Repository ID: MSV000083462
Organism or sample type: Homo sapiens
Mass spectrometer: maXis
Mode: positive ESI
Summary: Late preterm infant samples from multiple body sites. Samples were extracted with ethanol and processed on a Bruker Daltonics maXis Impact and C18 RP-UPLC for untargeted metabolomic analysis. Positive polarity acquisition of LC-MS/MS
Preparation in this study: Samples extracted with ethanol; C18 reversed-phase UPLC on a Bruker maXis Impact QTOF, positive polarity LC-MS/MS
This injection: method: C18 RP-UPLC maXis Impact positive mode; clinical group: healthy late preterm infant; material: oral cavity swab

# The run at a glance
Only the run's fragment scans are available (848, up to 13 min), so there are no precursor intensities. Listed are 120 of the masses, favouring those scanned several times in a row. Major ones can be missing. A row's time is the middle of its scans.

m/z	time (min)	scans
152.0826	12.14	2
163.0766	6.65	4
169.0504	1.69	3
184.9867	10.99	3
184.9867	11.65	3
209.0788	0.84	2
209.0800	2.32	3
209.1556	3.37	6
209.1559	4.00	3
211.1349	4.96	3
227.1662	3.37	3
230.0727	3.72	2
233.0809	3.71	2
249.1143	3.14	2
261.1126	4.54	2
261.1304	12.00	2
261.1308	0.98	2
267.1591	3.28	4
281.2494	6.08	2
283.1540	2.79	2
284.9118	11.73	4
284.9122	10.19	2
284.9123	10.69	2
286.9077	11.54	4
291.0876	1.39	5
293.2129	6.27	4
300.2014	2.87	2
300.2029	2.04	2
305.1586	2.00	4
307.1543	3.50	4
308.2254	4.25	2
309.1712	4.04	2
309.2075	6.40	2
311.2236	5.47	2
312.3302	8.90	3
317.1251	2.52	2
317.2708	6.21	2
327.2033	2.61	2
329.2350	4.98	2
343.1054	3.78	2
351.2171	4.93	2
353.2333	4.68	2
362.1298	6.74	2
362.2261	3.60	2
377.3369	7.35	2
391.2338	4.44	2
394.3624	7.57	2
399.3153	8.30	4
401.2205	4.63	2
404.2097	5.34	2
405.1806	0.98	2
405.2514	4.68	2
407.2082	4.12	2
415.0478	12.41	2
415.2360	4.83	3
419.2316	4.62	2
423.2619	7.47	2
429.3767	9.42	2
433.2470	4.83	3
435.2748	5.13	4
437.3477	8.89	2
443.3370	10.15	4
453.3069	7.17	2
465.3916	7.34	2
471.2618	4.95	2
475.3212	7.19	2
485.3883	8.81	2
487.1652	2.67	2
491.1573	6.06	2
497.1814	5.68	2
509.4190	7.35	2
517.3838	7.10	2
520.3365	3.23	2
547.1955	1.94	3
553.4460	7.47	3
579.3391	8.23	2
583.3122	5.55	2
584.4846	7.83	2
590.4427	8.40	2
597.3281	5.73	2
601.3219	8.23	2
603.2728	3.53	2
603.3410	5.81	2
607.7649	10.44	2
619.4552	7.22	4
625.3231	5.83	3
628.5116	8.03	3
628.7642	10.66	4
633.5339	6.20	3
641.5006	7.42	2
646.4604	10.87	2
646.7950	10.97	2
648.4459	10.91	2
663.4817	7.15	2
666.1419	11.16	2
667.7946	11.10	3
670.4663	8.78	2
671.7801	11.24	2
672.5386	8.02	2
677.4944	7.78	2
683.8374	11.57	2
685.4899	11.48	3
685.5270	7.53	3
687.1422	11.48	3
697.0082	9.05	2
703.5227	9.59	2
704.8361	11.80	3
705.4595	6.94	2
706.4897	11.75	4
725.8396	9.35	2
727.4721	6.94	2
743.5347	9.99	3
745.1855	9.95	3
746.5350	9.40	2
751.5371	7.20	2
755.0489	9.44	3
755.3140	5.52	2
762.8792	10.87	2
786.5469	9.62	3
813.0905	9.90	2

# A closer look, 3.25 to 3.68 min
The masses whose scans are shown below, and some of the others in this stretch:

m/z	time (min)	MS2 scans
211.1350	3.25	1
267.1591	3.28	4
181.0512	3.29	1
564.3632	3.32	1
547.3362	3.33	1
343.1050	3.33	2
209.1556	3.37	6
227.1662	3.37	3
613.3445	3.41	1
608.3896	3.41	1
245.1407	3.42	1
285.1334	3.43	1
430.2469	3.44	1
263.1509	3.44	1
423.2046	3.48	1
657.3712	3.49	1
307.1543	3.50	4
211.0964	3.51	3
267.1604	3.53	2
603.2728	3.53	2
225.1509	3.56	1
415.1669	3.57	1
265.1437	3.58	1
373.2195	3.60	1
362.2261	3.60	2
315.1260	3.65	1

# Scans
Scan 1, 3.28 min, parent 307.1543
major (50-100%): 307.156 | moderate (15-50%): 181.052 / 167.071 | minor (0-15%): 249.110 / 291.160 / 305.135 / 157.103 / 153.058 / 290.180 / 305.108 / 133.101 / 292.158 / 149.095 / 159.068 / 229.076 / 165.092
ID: Best ion formula, uncertain: C17H23O5+.
Assigned peaks:
  133.101 = C10H13+
  149.095 = C10H13O+
  157.103 = C12H13+
  159.068 = C7H11O4+
  165.092 = C10H13O2+
  167.071 = C9H11O3+
  181.052 = C9H9O4+
  307.156 = C17H23O5+ precursor
Possible structures for C17H22O5 [M+H]+ (probability):
  COc1cc(OC)c2c(c1)OCCCC=CCCCOC2=O: 0.14
  none of these: 0.86

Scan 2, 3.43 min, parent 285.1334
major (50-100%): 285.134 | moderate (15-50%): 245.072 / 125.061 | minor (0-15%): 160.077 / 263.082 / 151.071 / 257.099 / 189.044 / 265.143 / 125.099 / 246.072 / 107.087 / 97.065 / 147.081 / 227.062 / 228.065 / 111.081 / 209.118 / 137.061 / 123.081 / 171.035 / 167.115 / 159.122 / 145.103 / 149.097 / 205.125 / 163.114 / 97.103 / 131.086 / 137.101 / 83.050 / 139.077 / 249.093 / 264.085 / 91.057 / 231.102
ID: Ion formula C12H22NaO6+; adduct and structure open. Another ion of the same compound would help confirm this.
Assigned peaks:
  83.050 = C5H7O+
  91.057 = C7H7+
  97.065 = C6H9O+
  97.103 = C7H13+
  107.087 = C8H11+
  111.081 = C7H11O+
  123.081 = C8H11O+
  125.061 = C7H9O2+
  137.061 = C8H9O2+
  139.077 = C8H11O2+
  145.103 = C11H13+
  147.081 = C10H11O+
  149.097 = C10H13O+
  163.114 = C11H15O+
  257.099 = C10H18NaO6+
  285.134 = C12H22NaO6+ precursor

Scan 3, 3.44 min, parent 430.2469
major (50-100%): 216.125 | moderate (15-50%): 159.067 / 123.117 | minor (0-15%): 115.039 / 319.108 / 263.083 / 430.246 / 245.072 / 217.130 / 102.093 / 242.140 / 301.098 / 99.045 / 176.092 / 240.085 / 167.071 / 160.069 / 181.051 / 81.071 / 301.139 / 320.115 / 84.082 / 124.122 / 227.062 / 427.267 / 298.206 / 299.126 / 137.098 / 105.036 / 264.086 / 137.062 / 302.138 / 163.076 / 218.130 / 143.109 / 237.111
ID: Likely COC(=O)CCC(=O)OCCN1C(C)(C)CC(OC(=O)CCC(=O)OC)CC1(C)C (C21H35NO8, [M+H]+). A better scan would help confirm this.
Assigned peaks:
  99.045 = C5H7O2+
  102.093 = C5H12NO+
  115.039 = C5H7O3+ (*C(=O)CCC(=O)OC)
  123.117 = C9H15+
  159.067 = C7H11O4+ (*CCOC(=O)CCC(=O)OC)
  216.125 = C10H18NO4+
  242.140 = C12H20NO4+
  430.246 = C21H36NO8+ precursor
Possible structures for C21H35NO8 [M+H]+ (probability):
  COC(=O)CCC(=O)OCCN1C(C)(C)CC(OC(=O)CCC(=O)OC)CC1(C)C: 0.72
  none of these: 0.28

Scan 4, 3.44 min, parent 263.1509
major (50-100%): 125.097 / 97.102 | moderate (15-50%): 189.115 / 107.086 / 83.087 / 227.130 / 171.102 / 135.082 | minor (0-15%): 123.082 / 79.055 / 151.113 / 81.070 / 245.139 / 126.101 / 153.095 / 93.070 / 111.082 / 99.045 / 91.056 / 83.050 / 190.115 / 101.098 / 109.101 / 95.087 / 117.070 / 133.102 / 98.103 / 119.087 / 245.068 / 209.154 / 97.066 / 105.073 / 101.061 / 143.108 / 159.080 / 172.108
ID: [M+H]+ of C12H22O6. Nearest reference: MG 9:1;O2; the fit is partial. (monoacylglycerol).
Assigned peaks:
  79.055 = C6H7+
  81.070 = C6H9+
  83.050 = C5H7O+
  83.087 = C6H11+
  91.056 = C7H7+
  93.070 = C7H9+
  95.087 = C7H11+
  97.102 = C7H13+
  107.086 = C8H11+
  109.101 = C8H13+
  111.082 = C7H11O+
  117.070 = C9H9+
  125.097 = C8H13O+
  135.082 = C9H11O+
  143.108 = C8H15O2+
  171.102 = C9H15O3+
  189.115 = C9H17O4+
  227.130 = C12H19O4+
  245.139 = C12H21O5+

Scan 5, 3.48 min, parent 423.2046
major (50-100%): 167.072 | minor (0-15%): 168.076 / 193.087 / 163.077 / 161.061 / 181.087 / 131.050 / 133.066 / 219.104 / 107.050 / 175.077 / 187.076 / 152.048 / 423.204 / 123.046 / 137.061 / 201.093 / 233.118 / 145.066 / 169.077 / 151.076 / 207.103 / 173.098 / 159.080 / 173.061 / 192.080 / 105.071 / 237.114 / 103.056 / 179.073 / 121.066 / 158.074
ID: C22H31O8+; most likely C22H30O8 as [M+H]+. No structure assigned. A better scan would help confirm this.
Assigned peaks:
  161.061 = C10H9O2+
  163.077 = C10H11O2+
  167.072 = C9H11O3+
  181.087 = C10H13O3+
  193.087 = C11H13O3+
  423.204 = C22H31O8+ precursor
Possible structures for C22H30O8 [M+H]+ (probability):
  5,5'-Dimethoxysecoisolariciresinol, COc1cc(CC(CO)C(CO)Cc2cc(OC)c(O)c(OC)c2)cc(OC)c1O: 0.46
  COc1cc(CC(O)C(O)CC(O)CCc2cc(OC)c(O)c(OC)c2)ccc1O: 0.03
  none of these: 0.51

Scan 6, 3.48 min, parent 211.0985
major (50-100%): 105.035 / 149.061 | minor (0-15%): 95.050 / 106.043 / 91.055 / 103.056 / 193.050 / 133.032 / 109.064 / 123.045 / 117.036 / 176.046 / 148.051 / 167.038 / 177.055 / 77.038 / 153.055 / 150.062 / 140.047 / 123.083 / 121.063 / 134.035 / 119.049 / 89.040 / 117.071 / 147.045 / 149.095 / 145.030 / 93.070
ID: Tentatively 2-(2-Hydroxyethoxy)ethyl benzoate, O=C(OCCOCCO)c1ccccc1 or a related isomer (C11H14O4, [M+H]+). Likely class: Benzene and substituted derivatives.
Assigned peaks:
  91.055 = C7H7+
  95.050 = C6H7O+
  103.056 = C8H7+
  105.035 = C7H5O+
  109.064 = C7H9O+
  117.036 = C8H5O+
  123.045 = C7H7O2+
  149.061 = C9H9O2+
  177.055 = C10H9O3+
Possible structures for C11H14O4 [M+H]+ (probability):
  2-(2-Hydroxyethoxy)ethyl benzoate, O=C(OCCOCCO)c1ccccc1: 0.39
  none of these: 0.61

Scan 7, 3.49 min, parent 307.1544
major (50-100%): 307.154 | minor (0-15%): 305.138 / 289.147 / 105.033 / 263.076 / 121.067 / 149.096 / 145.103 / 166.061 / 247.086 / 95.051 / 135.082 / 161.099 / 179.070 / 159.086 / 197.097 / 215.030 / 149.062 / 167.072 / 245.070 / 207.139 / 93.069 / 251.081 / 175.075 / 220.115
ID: Ion formula C17H23O5+; adduct and structure open.
Assigned peaks:
  93.069 = C7H9+
  95.051 = C6H7O+
  105.033 = C7H5O+
  121.067 = C8H9O+
  135.082 = C9H11O+
  145.103 = C11H13+
  149.062 = C9H9O2+
  149.096 = C10H13O+
  167.072 = C9H11O3+
  175.075 = C11H11O2+
  179.070 = C10H11O3+
  197.097 = C14H13O+
  207.139 = C13H19O2+
  289.147 = C17H21O4+
  307.154 = C17H23O5+ precursor
Possible structures for C17H22O5 [M+H]+ (probability):
  Tenulin, CC1CC2OC(=O)C3(C)C2C(OC3(C)O)C2(C)C(=O)C=CC12: 0.36
  5-Oxolasiodiplodin, COc1cc(O)cc2c1C(=O)OC(C)CC(=O)CCCCC2: 0.07
  none of these: 0.57

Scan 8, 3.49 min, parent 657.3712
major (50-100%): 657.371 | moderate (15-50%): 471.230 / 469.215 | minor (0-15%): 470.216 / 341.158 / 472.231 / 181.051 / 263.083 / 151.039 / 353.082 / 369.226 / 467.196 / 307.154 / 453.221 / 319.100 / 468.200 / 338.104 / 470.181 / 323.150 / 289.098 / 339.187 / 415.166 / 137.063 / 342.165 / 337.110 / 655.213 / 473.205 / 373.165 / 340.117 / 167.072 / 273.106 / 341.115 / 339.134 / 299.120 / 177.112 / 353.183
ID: Best ion formula, uncertain: C28H58NaO15+. Another ion of the same compound would help confirm this.

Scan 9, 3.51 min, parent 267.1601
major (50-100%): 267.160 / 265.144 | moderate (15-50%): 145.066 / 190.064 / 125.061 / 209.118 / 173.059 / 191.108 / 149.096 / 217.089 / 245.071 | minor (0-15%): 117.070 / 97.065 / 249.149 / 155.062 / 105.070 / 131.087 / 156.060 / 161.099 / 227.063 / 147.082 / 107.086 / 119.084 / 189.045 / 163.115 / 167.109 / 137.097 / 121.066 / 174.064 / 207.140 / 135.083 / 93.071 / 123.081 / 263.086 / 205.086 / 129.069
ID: Best ion formula, uncertain: C15H23O4+. A better scan would help confirm this.
Assigned peaks:
  93.071 = C7H9+
  97.065 = C6H9O+
  105.070 = C8H9+
  107.086 = C8H11+
  117.070 = C9H9+
  121.066 = C8H9O+
  123.081 = C8H11O+
  125.061 = C7H9O2+
  129.069 = C10H9+
  131.087 = C10H11+
  135.083 = C9H11O+
  137.097 = C9H13O+
  145.066 = C10H9O+
  147.082 = C10H11O+
  149.096 = C10H13O+
  161.099 = C11H13O+
  167.109 = C10H15O2+
  191.108 = C12H15O2+
  205.086 = C12H13O3+
  207.140 = C13H19O2+
  209.118 = C12H17O3+
  249.149 = C15H21O3+
  267.160 = C15H23O4+ precursor

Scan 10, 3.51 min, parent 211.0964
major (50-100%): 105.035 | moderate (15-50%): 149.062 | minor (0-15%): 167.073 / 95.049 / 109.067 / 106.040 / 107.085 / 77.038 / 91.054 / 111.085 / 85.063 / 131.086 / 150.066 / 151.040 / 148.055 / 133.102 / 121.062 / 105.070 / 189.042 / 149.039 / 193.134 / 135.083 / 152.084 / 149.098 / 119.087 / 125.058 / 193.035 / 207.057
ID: Tentatively 2-(2-Hydroxyethoxy)ethyl benzoate, O=C(OCCOCCO)c1ccccc1 or a related isomer (C11H14O4, [M+H]+). Likely class: Benzene and substituted derivatives.
Assigned peaks:
  77.038 = C6H5+
  91.054 = C7H7+
  95.049 = C6H7O+
  105.035 = C7H5O+
  107.085 = C8H11+
  109.067 = C7H9O+
  131.086 = C10H11+
  149.062 = C9H9O2+
  151.040 = C8H7O3+
  167.073 = C9H11O3+
Possible structures for C11H14O4 [M+H]+ (probability):
  2-(2-Hydroxyethoxy)ethyl benzoate, O=C(OCCOCCO)c1ccccc1: 0.42
  none of these: 0.58

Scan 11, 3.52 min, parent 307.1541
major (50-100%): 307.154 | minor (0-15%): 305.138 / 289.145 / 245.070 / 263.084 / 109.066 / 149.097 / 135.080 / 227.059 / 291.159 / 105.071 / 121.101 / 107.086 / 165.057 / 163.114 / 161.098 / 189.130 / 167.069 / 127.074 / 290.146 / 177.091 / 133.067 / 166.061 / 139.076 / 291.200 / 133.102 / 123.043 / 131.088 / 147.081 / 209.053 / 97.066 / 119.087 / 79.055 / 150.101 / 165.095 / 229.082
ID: Best ion formula, uncertain: C17H23O5+.
Assigned peaks:
  79.055 = C6H7+
  97.066 = C6H9O+
  105.071 = C8H9+
  107.086 = C8H11+
  109.066 = C7H9O+
  119.087 = C9H11+
  121.101 = C9H13+
  123.043 = C7H7O2+
  127.074 = C7H11O2+
  131.088 = C10H11+
  133.067 = C9H9O+
  133.102 = C10H13+
  135.080 = C9H11O+
  139.076 = C8H11O2+
  147.081 = C10H11O+
  149.097 = C10H13O+
  161.098 = C11H13O+
  163.114 = C11H15O+
  165.057 = C9H9O3+
  177.091 = C11H13O2+
  189.130 = C13H17O+
  289.145 = C17H21O4+
  307.154 = C17H23O5+ precursor

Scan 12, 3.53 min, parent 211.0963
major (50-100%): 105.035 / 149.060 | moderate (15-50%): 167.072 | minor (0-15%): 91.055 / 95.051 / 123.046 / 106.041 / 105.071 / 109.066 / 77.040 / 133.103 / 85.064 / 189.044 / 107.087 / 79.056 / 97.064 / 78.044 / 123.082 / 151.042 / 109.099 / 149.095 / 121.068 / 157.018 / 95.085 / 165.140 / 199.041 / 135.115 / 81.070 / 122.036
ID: C11H15O4+; most likely C11H14O4 as [M+H]+. No structure assigned. Likely class: Benzene and substituted derivatives.
Assigned peaks:
  77.040 = C6H5+
  79.056 = C6H7+
  85.064 = C5H9O+
  91.055 = C7H7+
  95.051 = C6H7O+
  97.064 = C6H9O+
  105.035 = C7H5O+
  105.071 = C8H9+
  107.087 = C8H11+
  109.066 = C7H9O+
  123.046 = C7H7O2+
  123.082 = C8H11O+
  133.103 = C10H13+
  149.060 = C9H9O2+
  151.042 = C8H7O3+
  167.072 = C9H11O3+
Possible structures for C11H14O4 [M+H]+ (probability):
  2-(2-Hydroxyethoxy)ethyl benzoate, O=C(OCCOCCO)c1ccccc1: 0.44
  2-(1-hydroxyethoxy)ethyl benzoate, CC(O)OCCOC(=O)c1ccccc1: 0.11
  none of these: 0.45

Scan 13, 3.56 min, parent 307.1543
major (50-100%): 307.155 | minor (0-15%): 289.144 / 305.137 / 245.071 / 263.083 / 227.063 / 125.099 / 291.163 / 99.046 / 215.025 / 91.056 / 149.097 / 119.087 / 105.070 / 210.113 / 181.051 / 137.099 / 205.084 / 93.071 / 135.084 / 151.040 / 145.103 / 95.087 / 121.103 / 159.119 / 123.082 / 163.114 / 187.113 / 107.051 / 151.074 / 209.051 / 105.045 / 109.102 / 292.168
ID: Ion formula C17H23O5+; adduct and structure open. A better scan would help confirm this.

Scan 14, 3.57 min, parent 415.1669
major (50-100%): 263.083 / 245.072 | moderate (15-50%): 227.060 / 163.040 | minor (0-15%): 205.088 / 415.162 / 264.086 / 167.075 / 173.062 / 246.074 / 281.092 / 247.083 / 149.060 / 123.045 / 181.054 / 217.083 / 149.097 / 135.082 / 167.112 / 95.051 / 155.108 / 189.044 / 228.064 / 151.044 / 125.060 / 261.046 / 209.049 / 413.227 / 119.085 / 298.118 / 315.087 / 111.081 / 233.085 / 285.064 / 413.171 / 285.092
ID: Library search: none. Candidate ion formulas, none certain: C22H27N2O4S+ 0.15.

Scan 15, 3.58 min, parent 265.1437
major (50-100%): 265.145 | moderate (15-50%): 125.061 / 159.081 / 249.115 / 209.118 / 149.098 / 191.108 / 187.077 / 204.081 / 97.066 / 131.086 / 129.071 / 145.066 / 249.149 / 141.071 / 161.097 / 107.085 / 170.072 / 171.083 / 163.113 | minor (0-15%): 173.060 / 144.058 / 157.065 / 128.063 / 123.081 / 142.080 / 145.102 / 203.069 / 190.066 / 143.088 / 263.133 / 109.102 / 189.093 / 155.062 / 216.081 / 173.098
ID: C13H22NaO4+; most likely C13H22O4 as [M+Na]+. No structure assigned. A better scan would help confirm this.
Assigned peaks:
  97.066 = C6H9O+
  109.102 = C8H13+
  123.081 = C8H11O+
  125.061 = C7H9O2+
  129.071 = C10H9+
  141.071 = C11H9+
  143.088 = C11H11+
  145.066 = C10H9O+
  145.102 = C11H13+
  149.098 = C10H13O+
  159.081 = C11H11O+
  161.097 = C11H13O+
  163.113 = C11H15O+
  173.098 = C12H13O+
  265.145 = C13H22NaO4+ precursor

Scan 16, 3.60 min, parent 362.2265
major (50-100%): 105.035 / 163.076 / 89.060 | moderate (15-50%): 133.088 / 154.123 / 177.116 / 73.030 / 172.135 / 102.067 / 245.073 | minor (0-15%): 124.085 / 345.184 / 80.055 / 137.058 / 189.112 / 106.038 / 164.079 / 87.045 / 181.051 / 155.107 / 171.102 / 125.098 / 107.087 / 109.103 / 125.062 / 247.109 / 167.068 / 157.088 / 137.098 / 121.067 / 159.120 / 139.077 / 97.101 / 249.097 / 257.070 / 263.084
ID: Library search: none. No confident formula. Small ions: 125.062 C7H9O2+, 109.103 C8H13+, 97.101 C7H13+, 89.060 C4H9O2+, 87.045 C4H7O2+, 73.030 C3H5O2+.

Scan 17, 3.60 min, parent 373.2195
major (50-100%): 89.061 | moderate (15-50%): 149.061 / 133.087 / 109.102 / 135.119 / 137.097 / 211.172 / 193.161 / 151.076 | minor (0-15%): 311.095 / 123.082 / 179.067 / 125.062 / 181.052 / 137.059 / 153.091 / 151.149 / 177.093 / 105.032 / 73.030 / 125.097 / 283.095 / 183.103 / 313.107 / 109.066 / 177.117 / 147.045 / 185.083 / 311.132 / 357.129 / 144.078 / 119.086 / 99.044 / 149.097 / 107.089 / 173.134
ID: C19H33O7+; most likely C19H32O7 as [M+H]+. No structure assigned. Likely class: Fatty Acyls. A better scan would help confirm this.
Assigned peaks:
  73.030 = C3H5O2+
  89.061 = C4H9O2+
  99.044 = C5H7O2+
  109.066 = C7H9O+
  109.102 = C8H13+
  119.086 = C9H11+
  123.082 = C8H11O+
  125.062 = C7H9O2+
  125.097 = C8H13O+
  133.087 = C6H13O3+
  135.119 = C10H15+
  137.059 = C8H9O2+
  137.097 = C9H13O+
  147.045 = C9H7O2+
  149.061 = C9H9O2+
  149.097 = C10H13O+
  151.076 = C9H11O2+
  151.149 = C11H19+
  153.091 = C9H13O2+
  173.134 = C13H17+
  177.093 = C11H13O2+
  181.052 = C9H9O4+
  183.103 = C10H15O3+
  185.083 = C9H13O4+
  193.161 = C13H21O+
  211.172 = C13H23O2+
Possible structures for C19H32O7 [M+H]+ (probability):
  CC1=CC(=O)CC(C)(C)C1CCC(C)OC1OC(CO)C(O)C(O)C1O: 0.10
  none of these: 0.90

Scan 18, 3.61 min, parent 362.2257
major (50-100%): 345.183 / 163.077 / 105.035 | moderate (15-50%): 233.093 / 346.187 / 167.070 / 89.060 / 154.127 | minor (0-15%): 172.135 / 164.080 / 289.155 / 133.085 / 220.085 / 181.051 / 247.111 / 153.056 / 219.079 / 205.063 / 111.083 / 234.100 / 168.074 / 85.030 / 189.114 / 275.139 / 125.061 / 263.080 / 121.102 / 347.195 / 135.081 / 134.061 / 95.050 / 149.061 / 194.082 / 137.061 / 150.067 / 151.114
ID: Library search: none. No confident formula. Small ions: 89.060 C4H9O2+, 85.030 C4H5O2+.

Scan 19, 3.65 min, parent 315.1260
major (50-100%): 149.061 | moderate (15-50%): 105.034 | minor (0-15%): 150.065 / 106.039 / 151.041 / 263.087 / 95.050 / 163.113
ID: [M+H]+ of C18H18O5; probably Diethylene glycol dibenzoate, O=C(OCCOCCOC(=O)c1ccccc1)c1ccccc1 or a near isomer.
Assigned peaks:
  105.034 = C7H5O+
  149.061 = C9H9O2+
Possible structures for C18H18O5 [M+H]+ (probability):
  Diethylene glycol dibenzoate, O=C(OCCOCCOC(=O)c1ccccc1)c1ccccc1: 0.48
  none of these: 0.52

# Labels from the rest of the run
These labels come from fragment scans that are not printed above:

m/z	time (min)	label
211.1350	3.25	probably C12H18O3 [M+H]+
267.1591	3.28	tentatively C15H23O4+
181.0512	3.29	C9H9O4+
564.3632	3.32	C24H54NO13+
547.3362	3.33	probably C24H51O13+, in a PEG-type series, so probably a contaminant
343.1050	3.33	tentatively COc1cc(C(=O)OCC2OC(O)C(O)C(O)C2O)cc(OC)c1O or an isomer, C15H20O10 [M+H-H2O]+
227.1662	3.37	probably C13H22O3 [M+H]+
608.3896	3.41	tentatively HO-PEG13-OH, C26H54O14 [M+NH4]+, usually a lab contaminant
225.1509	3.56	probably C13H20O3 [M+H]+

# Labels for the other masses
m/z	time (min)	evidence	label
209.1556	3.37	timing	probably [M+H-H2O]+ of the molecule that gives 227.1662 (C13H22O3)
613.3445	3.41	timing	probably [M+Na]+ of the molecule that gives 608.3896 (tentatively HO-PEG13-OH), usually a lab contaminant
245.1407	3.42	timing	probably [M+H-H2O]+ of the molecule that gives 263.1509 (tentatively MG 9:1;O2 or an isomer)
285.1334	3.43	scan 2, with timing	probably [M+Na]+ of the molecule that gives 263.1509 (tentatively MG 9:1;O2 or an isomer)
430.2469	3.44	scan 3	likely COC(=O)CCC(=O)OCCN1C(C)(C)CC(OC(=O)CCC(=O)OC)CC1(C)C, C21H35NO8 [M+H]+, usually a lab contaminant
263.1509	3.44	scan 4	tentatively MG 9:1;O2 or an isomer, C12H22O6 [M+H]+
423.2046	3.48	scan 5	probably C22H30O8 [M+H]+
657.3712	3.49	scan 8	tentatively C28H58NaO15+
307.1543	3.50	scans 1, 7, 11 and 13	tentatively C17H23O5+
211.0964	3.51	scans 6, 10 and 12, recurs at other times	tentatively 2-(2-Hydroxyethoxy)ethyl benzoate or an isomer, C11H14O4 [M+H]+, usually a lab contaminant (perhaps background, or a peak's tail)
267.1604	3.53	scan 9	tentatively C15H23O4+
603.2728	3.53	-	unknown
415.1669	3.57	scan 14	unknown
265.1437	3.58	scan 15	probably C13H22O4 [M+Na]+
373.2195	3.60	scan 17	probably C19H32O7 [M+H]+
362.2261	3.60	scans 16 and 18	unknown
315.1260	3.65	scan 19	likely Diethylene glycol dibenzoate or an isomer, C18H18O5 [M+H]+, usually a lab contaminant

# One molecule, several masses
- At 3.37 min, 2 masses probably come from one molecule, C13H22O3: 227.1662 [M+H]+ and 209.1556 [M+H-H2O]+.
- At 3.41 min, 2 masses probably come from one molecule, tentatively HO-PEG13-OH (C26H54O14), usually a lab contaminant: 608.3896 [M+NH4]+ and 613.3445 [M+Na]+.
- At 3.44 min, 3 masses probably come from one molecule, tentatively MG 9:1;O2 or an isomer (C12H22O6): 263.1509 [M+H]+, 285.1334 [M+Na]+ and 245.1407 [M+H-H2O]+.